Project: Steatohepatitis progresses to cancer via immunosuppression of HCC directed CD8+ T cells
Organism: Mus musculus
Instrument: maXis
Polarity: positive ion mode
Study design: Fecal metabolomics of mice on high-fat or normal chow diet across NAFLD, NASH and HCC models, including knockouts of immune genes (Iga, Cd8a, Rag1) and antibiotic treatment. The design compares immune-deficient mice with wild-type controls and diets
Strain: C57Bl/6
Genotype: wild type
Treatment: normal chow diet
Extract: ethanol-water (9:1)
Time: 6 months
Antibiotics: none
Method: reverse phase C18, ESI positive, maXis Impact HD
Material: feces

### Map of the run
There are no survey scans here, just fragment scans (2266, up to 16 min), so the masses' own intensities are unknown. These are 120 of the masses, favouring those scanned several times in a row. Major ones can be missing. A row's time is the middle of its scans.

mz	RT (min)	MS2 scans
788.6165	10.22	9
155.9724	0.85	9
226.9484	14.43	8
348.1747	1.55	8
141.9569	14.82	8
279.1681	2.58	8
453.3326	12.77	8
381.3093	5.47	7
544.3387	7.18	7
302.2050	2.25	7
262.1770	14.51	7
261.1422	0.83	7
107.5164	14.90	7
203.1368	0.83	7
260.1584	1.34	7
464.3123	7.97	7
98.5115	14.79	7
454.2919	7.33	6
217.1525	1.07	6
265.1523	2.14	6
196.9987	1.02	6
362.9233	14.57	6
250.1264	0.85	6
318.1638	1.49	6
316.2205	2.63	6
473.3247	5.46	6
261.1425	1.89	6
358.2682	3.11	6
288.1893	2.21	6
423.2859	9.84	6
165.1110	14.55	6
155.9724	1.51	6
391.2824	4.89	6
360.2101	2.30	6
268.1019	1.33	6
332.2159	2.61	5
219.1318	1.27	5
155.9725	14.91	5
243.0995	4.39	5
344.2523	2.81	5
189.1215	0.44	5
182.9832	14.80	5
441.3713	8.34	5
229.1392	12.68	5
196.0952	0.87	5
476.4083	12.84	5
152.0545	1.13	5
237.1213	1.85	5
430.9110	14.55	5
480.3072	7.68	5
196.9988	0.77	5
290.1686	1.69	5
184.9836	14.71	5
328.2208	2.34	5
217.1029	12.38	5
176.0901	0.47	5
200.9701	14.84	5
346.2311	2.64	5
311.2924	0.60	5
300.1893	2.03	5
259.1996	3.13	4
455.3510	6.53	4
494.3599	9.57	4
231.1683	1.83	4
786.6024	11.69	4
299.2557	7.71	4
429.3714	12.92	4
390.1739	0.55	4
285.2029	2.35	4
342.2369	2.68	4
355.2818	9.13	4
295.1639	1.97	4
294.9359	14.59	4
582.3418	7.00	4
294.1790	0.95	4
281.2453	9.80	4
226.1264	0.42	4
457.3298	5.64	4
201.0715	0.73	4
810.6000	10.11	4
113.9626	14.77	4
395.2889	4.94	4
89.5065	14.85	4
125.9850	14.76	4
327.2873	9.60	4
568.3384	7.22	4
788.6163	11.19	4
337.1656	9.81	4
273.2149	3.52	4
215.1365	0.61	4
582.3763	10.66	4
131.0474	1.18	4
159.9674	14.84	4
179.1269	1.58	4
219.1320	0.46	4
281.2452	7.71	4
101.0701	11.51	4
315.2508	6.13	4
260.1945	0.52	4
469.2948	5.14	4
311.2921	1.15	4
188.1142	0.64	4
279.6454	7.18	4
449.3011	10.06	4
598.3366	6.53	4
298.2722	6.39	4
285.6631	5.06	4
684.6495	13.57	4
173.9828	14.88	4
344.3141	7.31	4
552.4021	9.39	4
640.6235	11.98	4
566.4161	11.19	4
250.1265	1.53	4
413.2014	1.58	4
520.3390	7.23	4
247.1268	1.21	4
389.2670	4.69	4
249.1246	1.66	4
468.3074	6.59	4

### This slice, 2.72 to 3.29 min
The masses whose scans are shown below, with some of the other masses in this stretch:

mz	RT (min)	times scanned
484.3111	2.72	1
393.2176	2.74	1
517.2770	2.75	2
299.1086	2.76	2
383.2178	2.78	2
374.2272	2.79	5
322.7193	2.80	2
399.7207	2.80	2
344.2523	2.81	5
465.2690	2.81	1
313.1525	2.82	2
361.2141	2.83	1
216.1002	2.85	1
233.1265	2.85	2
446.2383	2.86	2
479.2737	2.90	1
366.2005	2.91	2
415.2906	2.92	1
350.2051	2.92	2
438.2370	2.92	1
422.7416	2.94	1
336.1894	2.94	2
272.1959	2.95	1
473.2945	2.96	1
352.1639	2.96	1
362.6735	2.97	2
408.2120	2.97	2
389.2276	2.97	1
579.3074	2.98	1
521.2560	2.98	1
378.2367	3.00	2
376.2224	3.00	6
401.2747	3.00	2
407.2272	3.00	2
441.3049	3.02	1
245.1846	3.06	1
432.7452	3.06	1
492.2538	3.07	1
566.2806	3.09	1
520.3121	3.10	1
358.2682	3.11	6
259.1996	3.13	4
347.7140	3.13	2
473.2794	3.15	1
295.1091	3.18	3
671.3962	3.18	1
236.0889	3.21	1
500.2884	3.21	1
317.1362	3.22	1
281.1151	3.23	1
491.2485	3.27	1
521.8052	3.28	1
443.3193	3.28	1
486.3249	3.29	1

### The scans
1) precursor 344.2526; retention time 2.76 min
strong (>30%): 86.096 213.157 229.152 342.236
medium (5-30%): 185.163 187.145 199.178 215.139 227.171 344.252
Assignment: Likely formula C17H33N3O4 ([M+H]+, ion C17H34N3O4+).
Peak assignments: 86.096 C5H12N+ | 185.163 C10H21N2O+ | 187.145 C14H19+ | 199.178 C11H23N2O+ | 213.157 C11H21N2O2+ | 229.152 C11H21N2O3+ | 344.252 C17H34N3O4+ (precursor)

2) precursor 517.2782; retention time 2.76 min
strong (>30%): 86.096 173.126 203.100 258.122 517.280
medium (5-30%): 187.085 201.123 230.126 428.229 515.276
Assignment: Likely formula C25H36N6O6 ([M+H]+, ion C25H37N6O6+). Likely class: Polypeptides. This scan alone may not settle the call.
Peak assignments: 86.096 C5H12N+ | 187.085 C11H11N2O+ | 201.123 C12H15N3+• | 258.122 C14H16N3O2+

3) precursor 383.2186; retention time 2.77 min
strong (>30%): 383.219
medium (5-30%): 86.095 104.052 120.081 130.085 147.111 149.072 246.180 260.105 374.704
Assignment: Fragments with one fitting formula: 147.111 C6H15N2O2+, 86.095 C5H12N+. Possible markers: 86.095 (leucine or isoleucine immonium).

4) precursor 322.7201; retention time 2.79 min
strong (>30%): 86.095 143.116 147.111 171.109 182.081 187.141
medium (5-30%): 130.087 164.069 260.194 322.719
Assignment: Fragments with one fitting formula: 86.095 C5H12N+. Possible markers: 86.095 (leucine or isoleucine immonium).

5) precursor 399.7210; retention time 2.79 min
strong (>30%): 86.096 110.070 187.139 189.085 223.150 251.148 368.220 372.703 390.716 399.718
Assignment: Fragments with one fitting formula: 86.096 C5H12N+. Possible markers: 86.096 (leucine or isoleucine immonium).

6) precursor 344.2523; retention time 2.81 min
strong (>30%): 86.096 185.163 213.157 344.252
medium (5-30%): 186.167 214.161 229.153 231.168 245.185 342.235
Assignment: [M+H]+ of C17H33N3O4; a weak lead is Ile-Val-Leu, CCC(C)C(N)C(=O)NC(C(=O)NC(CC(C)C)C(=O)O)C(C)C or something close to it.
Peak assignments: 86.096 C5H12N+ | 185.163 C10H21N2O+ | 213.157 C11H21N2O2+ | 229.153 C11H21N2O3+ | 231.168 C11H23N2O3+ | 245.185 C12H25N2O3+ | 344.252 C17H34N3O4+ (precursor)

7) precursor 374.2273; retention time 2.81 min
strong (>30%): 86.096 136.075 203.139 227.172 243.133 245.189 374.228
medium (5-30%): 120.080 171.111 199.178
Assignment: Best ion formula, uncertain: C17H32N3O6+.
Peak assignments: 86.096 C5H12N+ | 120.080 C8H10N+ | 136.075 C8H10NO+ | 171.111 C8H15N2O2+ | 199.178 C11H23N2O+ | 203.139 C9H19N2O3+ | 227.172 C12H23N2O2+ | 243.133 C11H19N2O4+ | 374.228 C17H32N3O6+ (precursor)
Chance of each structure for C17H31N3O6 [M+H]+: CC(C)CC(NC(=O)C(CC(C)C)NC(=O)CCC(N)C(=O)O)C(=O)O: 7% | Leu-Leu-Glu, CC(C)CC(N)C(=O)NC(CC(C)C)C(=O)NC(CCC(=O)O)C(=O)O: 5% | Glu-Leu-Ile, CCC(C)C(NC(=O)C(CC(C)C)NC(=O)C(N)CCC(=O)O)C(=O)O: 4% | CCCCC(NC(=O)C(CC(C)C)NC(=O)CCC(N)C(=O)O)C(=O)O: 4% | none of these: 80%

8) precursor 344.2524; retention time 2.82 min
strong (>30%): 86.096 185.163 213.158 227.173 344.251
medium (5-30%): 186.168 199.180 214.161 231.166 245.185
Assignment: [M+H]+ of C17H33N3O4; a weak lead is Ile-Val-Leu, CCC(C)C(N)C(=O)NC(C(=O)NC(CC(C)C)C(=O)O)C(C)C or something close to it.
Peak assignments: 86.096 C5H12N+ | 185.163 C10H21N2O+ | 199.180 C11H23N2O+ | 213.158 C11H21N2O2+ | 227.173 C12H23N2O2+ | 245.185 C12H25N2O3+ | 344.251 C17H34N3O4+ (precursor)

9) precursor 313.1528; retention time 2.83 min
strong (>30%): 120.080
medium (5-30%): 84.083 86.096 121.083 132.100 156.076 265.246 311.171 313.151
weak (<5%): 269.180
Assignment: [M+H]+ of C18H20N2O3; a weak lead is Phe-Phe, NC(Cc1ccccc1)C(=O)NC(Cc1ccccc1)C(=O)O or something close to it. Likely class: Carboxylic acids and derivatives.
Peak assignments: 86.096 C5H12N+ | 120.080 C8H10N+ | 132.100 C6H14NO2+ | 313.151 C18H21N2O3+ (precursor)

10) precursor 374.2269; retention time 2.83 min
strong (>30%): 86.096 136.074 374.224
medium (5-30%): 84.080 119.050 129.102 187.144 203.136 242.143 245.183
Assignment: Likely formula C17H31N3O6 ([M+H]+, ion C17H32N3O6+).
Peak assignments: 84.080 C5H10N+ | 86.096 C5H12N+ | 129.102 C6H13N2O+ | 136.074 C8H10NO+ | 203.136 C9H19N2O3+ | 245.183 C12H25N2O3+ | 374.224 C17H32N3O6+ (precursor)
Chance of each structure for C17H31N3O6 [M+H]+: CC(=O)NC(CO)C(=O)NC(CC(C)C)C(=O)NC(C(=O)O)C(C)(C)C: 9% | Leu-Leu-Glu, CC(C)CC(N)C(=O)NC(CC(C)C)C(=O)NC(CCC(=O)O)C(=O)O: 7% | CCCCC(NC(=O)C(CC(C)C)NC(=O)CCC(N)C(=O)O)C(=O)O: 5% | none of these: 79%

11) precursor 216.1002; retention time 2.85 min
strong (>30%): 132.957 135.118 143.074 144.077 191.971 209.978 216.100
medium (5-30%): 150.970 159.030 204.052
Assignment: Best ion formula, uncertain: C13H14NO2+. This scan alone may not settle the call. Some main peaks are unassigned, so the spectrum may be mixed.

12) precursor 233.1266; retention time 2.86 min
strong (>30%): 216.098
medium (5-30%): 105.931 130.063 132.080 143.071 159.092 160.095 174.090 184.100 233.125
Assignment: The ion is C13H17N2O2+. This scan alone may not settle the call.

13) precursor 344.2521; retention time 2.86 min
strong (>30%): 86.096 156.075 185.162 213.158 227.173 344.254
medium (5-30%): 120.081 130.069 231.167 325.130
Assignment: Likely formula C17H33N3O4 ([M+H]+, ion C17H34N3O4+). This scan alone may not settle the call.
Peak assignments: 86.096 C5H12N+ | 120.081 C8H10N+ | 156.075 C6H10N3O2+ | 213.158 C11H21N2O2+ | 227.173 C12H23N2O2+ | 344.254 C17H34N3O4+ (precursor)
Chance of each structure for C17H33N3O4 [M+H]+: Ile-Val-Ile, CCC(C)C(N)C(=O)NC(C(=O)NC(C(=O)O)C(C)CC)C(C)C: 15% | Leu-Val-Ile, CCC(C)C(NC(=O)C(NC(=O)C(N)CC(C)C)C(C)C)C(=O)O: 6% | Leu-Val-Leu, CC(C)CC(N)C(=O)NC(C(=O)NC(CC(C)C)C(=O)O)C(C)C: 4% | Val-Ile-Ile, CCC(C)C(NC(=O)C(NC(=O)C(N)C(C)C)C(C)CC)C(=O)O: 4% | Ile-Val-Leu, CCC(C)C(N)C(=O)NC(C(=O)NC(CC(C)C)C(=O)O)C(C)C: 4% | none of these: 67%

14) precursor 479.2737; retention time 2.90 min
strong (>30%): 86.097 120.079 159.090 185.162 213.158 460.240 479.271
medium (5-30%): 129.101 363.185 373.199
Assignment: Fragments with one fitting formula: 159.090 C10H11N2+, 86.097 C5H12N+. Possible markers: 159.090 (tryptophan immonium), 86.097 (leucine or isoleucine immonium). Formula candidates: C25H39N2O7+, score 0.19.

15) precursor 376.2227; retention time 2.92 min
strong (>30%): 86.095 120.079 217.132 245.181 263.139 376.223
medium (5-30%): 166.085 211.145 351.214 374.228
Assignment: Fragments with one fitting formula: 120.079 C8H10N+, 86.095 C5H12N+. Possible markers: 120.079 (phenylalanine immonium), 86.095 (leucine or isoleucine immonium). Formula candidates: C18H35NO5P+, score 0.20.

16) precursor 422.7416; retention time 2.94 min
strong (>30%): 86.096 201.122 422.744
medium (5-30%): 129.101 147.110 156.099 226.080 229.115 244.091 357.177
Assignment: Fragments with one fitting formula: 147.110 C6H15N2O2+, 86.096 C5H12N+. Possible markers: 86.096 (leucine or isoleucine immonium).

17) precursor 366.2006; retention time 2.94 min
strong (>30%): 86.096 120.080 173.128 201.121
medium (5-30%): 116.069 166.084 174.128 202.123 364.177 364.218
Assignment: Likely formula C18H27N3O5 ([M+H]+, ion C18H28N3O5+).
Peak assignments: 86.096 C5H12N+ | 116.069 C5H10NO2+ | 120.080 C8H10N+ | 166.084 C9H12NO2+ | 173.128 C8H17N2O2+ | 201.121 C9H17N2O3+
Chance of each structure for C18H27N3O5 [M+H]+: Ser-Leu-Phe, CC(C)CC(NC(=O)C(N)CO)C(=O)NC(Cc1ccccc1)C(=O)O: 19% | Ser-Ile-Phe, CCC(C)C(NC(=O)C(N)CO)C(=O)NC(Cc1ccccc1)C(=O)O: 18% | Leu-Ser-Phe, CC(C)CC(N)C(=O)NC(CO)C(=O)NC(Cc1ccccc1)C(=O)O: 10% | Thr-Val-Phe, CC(C)C(NC(=O)C(N)C(C)O)C(=O)NC(Cc1ccccc1)C(=O)O: 6% | CC(C)CC(NC(=O)C(O)CN)C(=O)NC(Cc1ccccc1)C(=O)O: 5% | none of these: 42%

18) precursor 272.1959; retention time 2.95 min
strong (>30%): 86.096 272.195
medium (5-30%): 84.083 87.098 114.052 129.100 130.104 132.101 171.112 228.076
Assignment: Best ion formula, uncertain: C13H26N3O3+. Another ion of the same compound would help confirm this.
Peak assignments: 86.096 C5H12N+ | 129.100 C6H13N2O+ | 132.101 C6H14NO2+ | 171.112 C8H15N2O2+ | 272.195 C13H26N3O3+ (precursor)

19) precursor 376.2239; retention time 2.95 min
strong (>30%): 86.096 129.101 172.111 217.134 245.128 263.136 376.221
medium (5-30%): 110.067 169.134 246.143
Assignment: Best ion formula, uncertain: C20H30N3O4+. This scan alone may not settle the call.

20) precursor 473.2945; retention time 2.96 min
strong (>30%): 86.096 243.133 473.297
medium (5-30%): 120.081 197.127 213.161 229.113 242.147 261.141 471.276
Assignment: Fragments with one fitting formula: 120.081 C8H10N+, 86.096 C5H12N+. Possible markers: 120.081 (phenylalanine immonium), 86.096 (leucine or isoleucine immonium). Formula candidates: C22H41N4O7+, score 0.08.

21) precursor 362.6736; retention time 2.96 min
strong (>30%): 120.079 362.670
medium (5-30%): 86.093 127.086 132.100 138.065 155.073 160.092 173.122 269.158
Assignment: Fragments with one fitting formula: 127.086 C6H11N2O+, 120.079 C8H10N+. Possible markers: 120.079 (phenylalanine immonium).

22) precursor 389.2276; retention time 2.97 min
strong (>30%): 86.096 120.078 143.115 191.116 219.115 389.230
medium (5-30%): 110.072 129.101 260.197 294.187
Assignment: Fragments with one fitting formula: 86.096 C5H12N+. Possible markers: 86.096 (leucine or isoleucine immonium).

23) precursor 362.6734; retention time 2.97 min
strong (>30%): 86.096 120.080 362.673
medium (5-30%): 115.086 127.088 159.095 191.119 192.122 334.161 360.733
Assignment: Fragments with one fitting formula: 120.080 C8H10N+, 115.086 C5H11N2O+, 86.096 C5H12N+. Possible markers: 120.080 (phenylalanine immonium), 86.096 (leucine or isoleucine immonium).

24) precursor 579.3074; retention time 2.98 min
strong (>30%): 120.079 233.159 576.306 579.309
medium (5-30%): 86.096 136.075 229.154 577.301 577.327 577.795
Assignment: Fragments with one fitting formula: 136.075 C8H10NO+, 120.079 C8H10N+, 86.096 C5H12N+. Possible markers: 136.075 (tyrosine immonium), 120.079 (phenylalanine immonium), 86.096 (leucine or isoleucine immonium).

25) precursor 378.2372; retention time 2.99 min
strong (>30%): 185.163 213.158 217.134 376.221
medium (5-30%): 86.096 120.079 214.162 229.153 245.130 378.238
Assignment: Likely formula C20H31N3O4 ([M+H]+, ion C20H32N3O4+).
Peak assignments: 86.096 C5H12N+ | 120.079 C8H10N+ | 185.163 C10H21N2O+ | 213.158 C11H21N2O2+ | 229.153 C11H21N2O3+ | 245.130 C19H17+ | 378.238 C20H32N3O4+ (precursor)
Chance of each structure for C20H31N3O4 [M+H]+: Leu-Val-Phe, CC(C)CC(N)C(=O)NC(C(=O)NC(Cc1ccccc1)C(=O)O)C(C)C: 15% | Ile-Val-Phe, CCC(C)C(N)C(=O)NC(C(=O)NC(Cc1ccccc1)C(=O)O)C(C)C: 8% | Val-Ile-Phe, CCC(C)C(NC(=O)C(N)C(C)C)C(=O)NC(Cc1ccccc1)C(=O)O: 5% | Val-Leu-Phe, CC(C)CC(NC(=O)C(N)C(C)C)C(=O)NC(Cc1ccccc1)C(=O)O: 4% | none of these: 68%

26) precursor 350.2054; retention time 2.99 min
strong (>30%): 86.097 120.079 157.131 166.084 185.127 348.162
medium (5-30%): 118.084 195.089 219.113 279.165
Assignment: Likely formula C18H27N3O4 ([M+H]+, ion C18H28N3O4+).

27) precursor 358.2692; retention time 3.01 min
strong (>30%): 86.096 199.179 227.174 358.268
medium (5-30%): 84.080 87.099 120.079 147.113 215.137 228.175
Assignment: Best ion formula, uncertain: C18H36N3O4+.
Peak assignments: 84.080 C5H10N+ | 86.096 C5H12N+ | 120.079 C8H10N+ | 199.179 C11H23N2O+ | 215.137 C10H19N2O3+ | 227.174 C12H23N2O2+ | 358.268 C18H36N3O4+ (precursor)
Chance of each structure for C18H35N3O4 [M+H]+: Leu-leu-leu, CC(C)CC(N)C(=O)NC(CC(C)C)C(=O)NC(CC(C)C)C(=O)O: 20% | Ile-Ile-Ile, CCC(C)C(N)C(=O)NC(C(=O)NC(C(=O)O)C(C)CC)C(C)CC: 5% | Leu-Ile-Ile, CCC(C)C(NC(=O)C(NC(=O)C(N)CC(C)C)C(C)CC)C(=O)O: 5% | Leu-Ile-Leu, CCC(C)C(NC(=O)C(N)CC(C)C)C(=O)NC(CC(C)C)C(=O)O: 4% | Leu-Leu-Ile, CCC(C)C(NC(=O)C(CC(C)C)NC(=O)C(N)CC(C)C)C(=O)O: 4% | none of these: 62%

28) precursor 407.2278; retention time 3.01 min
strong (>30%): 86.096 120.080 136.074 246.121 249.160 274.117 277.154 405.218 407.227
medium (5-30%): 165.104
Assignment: Best ion formula, uncertain: C20H31N4O5+. This scan alone may not settle the call.
Peak assignments: 86.096 C5H12N+ | 120.080 C8H10N+ | 136.074 C8H10NO+ | 246.121 C13H16N3O2+ | 274.117 C14H16N3O3+ | 277.154 C15H21N2O3+ | 407.227 C20H31N4O5+ (precursor)

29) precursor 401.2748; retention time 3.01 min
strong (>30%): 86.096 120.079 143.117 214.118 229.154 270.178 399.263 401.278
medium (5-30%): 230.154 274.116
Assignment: Likely formula C19H36N4O5 ([M+H]+, ion C19H37N4O5+). This scan alone may not settle the call.
Peak assignments: 86.096 C5H12N+ | 143.117 C7H15N2O+ | 214.118 C9H16N3O3+ | 229.154 C11H21N2O3+ | 270.178 C13H24N3O3+

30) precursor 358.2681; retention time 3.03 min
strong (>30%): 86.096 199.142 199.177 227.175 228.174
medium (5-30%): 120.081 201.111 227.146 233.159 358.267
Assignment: Best ion formula, uncertain: C18H36N3O4+.
Peak assignments: 86.096 C5H12N+ | 199.142 C10H19N2O2+ | 199.177 C11H23N2O+ | 201.111 C10H17O4+ | 228.174 C16H22N+ | 358.267 C18H36N3O4+ (precursor)
Chance of each structure for C18H35N3O4 [M+H]+: Leu-leu-leu, CC(C)CC(N)C(=O)NC(CC(C)C)C(=O)NC(CC(C)C)C(=O)O: 20% | Leucyl-leucyl-norleucine, CCCCC(NC(=O)C(CC(C)C)NC(=O)C(N)CC(C)C)C(=O)O: 7% | Ile-Ile-Ile, CCC(C)C(N)C(=O)NC(C(=O)NC(C(=O)O)C(C)CC)C(C)CC: 6% | Leu-Ile-Ile, CCC(C)C(NC(=O)C(NC(=O)C(N)CC(C)C)C(C)CC)C(=O)O: 5% | Leu-Leu-Ile, CCC(C)C(NC(=O)C(CC(C)C)NC(=O)C(N)CC(C)C)C(=O)O: 4% | none of these: 58%

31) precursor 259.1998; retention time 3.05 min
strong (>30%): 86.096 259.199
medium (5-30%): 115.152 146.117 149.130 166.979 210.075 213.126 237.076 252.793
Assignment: The ion is C13H27N2O3+. This scan alone may not settle the call.

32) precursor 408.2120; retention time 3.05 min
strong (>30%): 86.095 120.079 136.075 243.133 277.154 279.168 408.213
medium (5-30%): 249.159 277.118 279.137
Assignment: Precursor loses C5H7NO3 to 279.168. Fragments with one fitting formula: 86.095 C5H12N+. Possible markers: 86.095 (leucine or isoleucine immonium).

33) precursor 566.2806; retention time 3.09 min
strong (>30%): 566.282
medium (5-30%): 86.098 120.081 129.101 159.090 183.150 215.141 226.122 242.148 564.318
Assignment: No annotation.

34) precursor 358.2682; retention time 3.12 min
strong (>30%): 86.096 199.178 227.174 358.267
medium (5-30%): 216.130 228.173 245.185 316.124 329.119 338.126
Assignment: Likely formula C18H35N3O4 ([M+H]+, ion C18H36N3O4+).
Peak assignments: 86.096 C5H12N+ | 199.178 C11H23N2O+ | 227.174 C12H23N2O2+ | 228.173 C16H22N+ | 245.185 C12H25N2O3+ | 358.267 C18H36N3O4+ (precursor)
Chance of each structure for C18H35N3O4 [M+H]+: Leu-leu-leu, CC(C)CC(N)C(=O)NC(CC(C)C)C(=O)NC(CC(C)C)C(=O)O: 14% | Ile-Ile-Ile, CCC(C)C(N)C(=O)NC(C(=O)NC(C(=O)O)C(C)CC)C(C)CC: 4% | Ile-Leu-Leu, CCC(C)C(N)C(=O)NC(CC(C)C)C(=O)NC(CC(C)C)C(=O)O: 3% | Leu-Ile-Leu, CCC(C)C(NC(=O)C(N)CC(C)C)C(=O)NC(CC(C)C)C(=O)O: 3% | none of these: 76%

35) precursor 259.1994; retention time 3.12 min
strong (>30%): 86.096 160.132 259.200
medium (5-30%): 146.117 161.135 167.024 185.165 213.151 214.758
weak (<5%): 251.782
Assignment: Likely formula C13H26N2O3 ([M+H]+, ion C13H27N2O3+). This scan alone may not settle the call.
Peak assignments: 86.096 C5H12N+ | 146.117 C7H16NO2+ | 160.132 C8H18NO2+ | 259.200 C13H27N2O3+ (precursor)
Chance of each structure for C13H26N2O3 [M+H]+: Leu-leu-ome, COC(=O)C(CC(C)C)NC(=O)C(N)CC(C)C: 14% | CCC(C)C(NC(=O)C(N)CC(C)C)C(=O)OC (in silico): 4% | methyl 2-(3-isopentylureido)-3-methylpentanoate, CCC(C)C(NC(=O)NCCC(C)C)C(=O)OC: 3% | none of these: 79%

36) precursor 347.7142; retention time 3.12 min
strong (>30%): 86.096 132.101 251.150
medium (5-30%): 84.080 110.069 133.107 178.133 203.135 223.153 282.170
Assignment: Fragments with one fitting formula: 132.101 C6H14NO2+, 86.096 C5H12N+, 84.080 C5H10N+. Possible markers: 86.096 (leucine or isoleucine immonium).

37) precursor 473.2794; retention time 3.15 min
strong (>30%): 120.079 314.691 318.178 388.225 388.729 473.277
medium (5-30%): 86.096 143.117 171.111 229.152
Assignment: Fragments with one fitting formula: 143.117 C7H15N2O+, 86.096 C5H12N+. Possible markers: 86.096 (leucine or isoleucine immonium).

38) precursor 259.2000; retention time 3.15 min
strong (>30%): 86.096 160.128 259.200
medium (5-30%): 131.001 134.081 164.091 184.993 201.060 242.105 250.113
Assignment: The ion is C13H27N2O3+. This scan alone may not settle the call.

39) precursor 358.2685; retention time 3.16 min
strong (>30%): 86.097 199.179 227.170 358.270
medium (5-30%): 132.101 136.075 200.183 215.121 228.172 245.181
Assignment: The ion is C18H36N3O4+. This scan alone may not settle the call.

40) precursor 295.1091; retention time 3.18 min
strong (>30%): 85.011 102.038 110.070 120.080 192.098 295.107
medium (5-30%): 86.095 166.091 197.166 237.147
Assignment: Best ion formula, uncertain: C14H19N2O3S+. This scan alone may not settle the call.

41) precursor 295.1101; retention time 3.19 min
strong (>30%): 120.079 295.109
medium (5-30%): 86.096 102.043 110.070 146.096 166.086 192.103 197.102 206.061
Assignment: Likely formula C14H18N2O3S ([M+H]+, ion C14H19N2O3S+). This scan alone may not settle the call.
Peak assignments: 86.096 C5H12N+ | 120.079 C8H10N+ | 146.096 C10H12N+ | 166.086 C9H12NO2+ | 197.102 C10H15NO3+• | 206.061 C11H12NOS+ | 295.109 C14H19N2O3S+ (precursor)
Chance of each structure for C14H18N2O3S [M+H]+: CC1NC(C(=O)NC(Cc2ccccc2)C(=O)O)CS1: 18% | none of these: 82%

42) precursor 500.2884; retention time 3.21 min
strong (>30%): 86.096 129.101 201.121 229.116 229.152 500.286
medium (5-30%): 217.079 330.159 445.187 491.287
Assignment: Fragments with one fitting formula: 129.101 C6H13N2O+, 86.096 C5H12N+. Possible markers: 86.096 (leucine or isoleucine immonium).

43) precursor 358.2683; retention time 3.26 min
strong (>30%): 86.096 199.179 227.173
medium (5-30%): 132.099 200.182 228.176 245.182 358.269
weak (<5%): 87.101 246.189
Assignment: Likely formula C18H35N3O4 ([M+H]+, ion C18H36N3O4+).
Peak assignments: 86.096 C5H12N+ | 199.179 C11H23N2O+ | 227.173 C12H23N2O2+ | 358.269 C18H36N3O4+ (precursor)
Chance of each structure for C18H35N3O4 [M+H]+: Leu-leu-leu, CC(C)CC(N)C(=O)NC(CC(C)C)C(=O)NC(CC(C)C)C(=O)O: 14% | Ile-Ile-Ile, CCC(C)C(N)C(=O)NC(C(=O)NC(C(=O)O)C(C)CC)C(C)CC: 4% | Ile-Leu-Leu, CCC(C)C(N)C(=O)NC(CC(C)C)C(=O)NC(CC(C)C)C(=O)O: 3% | Leu-Ile-Leu, CCC(C)C(NC(=O)C(N)CC(C)C)C(=O)NC(CC(C)C)C(=O)O: 3% | none of these: 76%

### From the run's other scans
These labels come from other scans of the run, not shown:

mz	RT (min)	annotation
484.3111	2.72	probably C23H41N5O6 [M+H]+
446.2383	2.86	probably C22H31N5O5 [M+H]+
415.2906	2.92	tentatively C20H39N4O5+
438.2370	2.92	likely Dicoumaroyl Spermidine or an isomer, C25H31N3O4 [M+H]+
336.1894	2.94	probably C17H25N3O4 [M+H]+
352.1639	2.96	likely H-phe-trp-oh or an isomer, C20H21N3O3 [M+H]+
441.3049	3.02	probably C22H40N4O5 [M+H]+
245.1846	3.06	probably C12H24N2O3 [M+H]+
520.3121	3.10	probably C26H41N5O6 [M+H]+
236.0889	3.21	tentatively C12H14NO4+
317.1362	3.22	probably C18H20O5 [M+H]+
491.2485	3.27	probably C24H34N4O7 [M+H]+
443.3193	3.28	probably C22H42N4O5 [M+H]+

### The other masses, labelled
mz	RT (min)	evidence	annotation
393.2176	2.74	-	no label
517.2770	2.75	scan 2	probably C25H36N6O6 [M+H]+
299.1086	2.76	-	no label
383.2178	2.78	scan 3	no label
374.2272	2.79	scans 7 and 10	probably C17H31N3O6 [M+H]+
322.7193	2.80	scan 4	no label
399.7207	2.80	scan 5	no label
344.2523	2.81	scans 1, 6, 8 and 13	tentatively Ile-Val-Leu or an isomer, C17H33N3O4 [M+H]+
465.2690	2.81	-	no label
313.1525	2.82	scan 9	tentatively Phe-Phe or an isomer, C18H20N2O3 [M+H]+
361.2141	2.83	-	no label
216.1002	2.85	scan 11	tentatively C13H14NO2+ (the spectrum may be mixed)
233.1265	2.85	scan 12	probably C13H17N2O2+
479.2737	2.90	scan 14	no label
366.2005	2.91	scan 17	probably C18H27N3O5 [M+H]+
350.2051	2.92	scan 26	probably C18H27N3O4 [M+H]+
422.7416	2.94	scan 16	no label
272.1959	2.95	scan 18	tentatively C13H26N3O3+
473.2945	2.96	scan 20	no label
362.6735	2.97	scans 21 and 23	no label
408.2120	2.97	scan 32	no label
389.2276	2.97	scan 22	no label
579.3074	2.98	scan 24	no label
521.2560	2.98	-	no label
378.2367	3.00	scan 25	probably C20H31N3O4 [M+H]+
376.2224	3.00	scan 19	tentatively C20H30N3O4+
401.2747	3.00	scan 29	probably C19H36N4O5 [M+H]+
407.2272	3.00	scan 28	tentatively C20H31N4O5+
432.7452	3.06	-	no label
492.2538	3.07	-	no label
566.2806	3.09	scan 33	no label
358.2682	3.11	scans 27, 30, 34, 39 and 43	probably C18H35N3O4 [M+H]+
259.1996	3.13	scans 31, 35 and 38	probably C13H26N2O3 [M+H]+
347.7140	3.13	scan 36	no label
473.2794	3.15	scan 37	no label
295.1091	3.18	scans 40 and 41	probably C14H18N2O3S [M+H]+
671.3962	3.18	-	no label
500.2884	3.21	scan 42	no label
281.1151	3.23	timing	probably [M+H-2H2O]+ of the molecule that gives 317.1362 (C18H20O5)
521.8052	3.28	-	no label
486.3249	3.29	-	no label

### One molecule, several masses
- At 3.22 min, 2 masses probably come from one molecule, C18H20O5: 317.1362 [M+H]+ and 281.1151 [M+H-2H2O]+.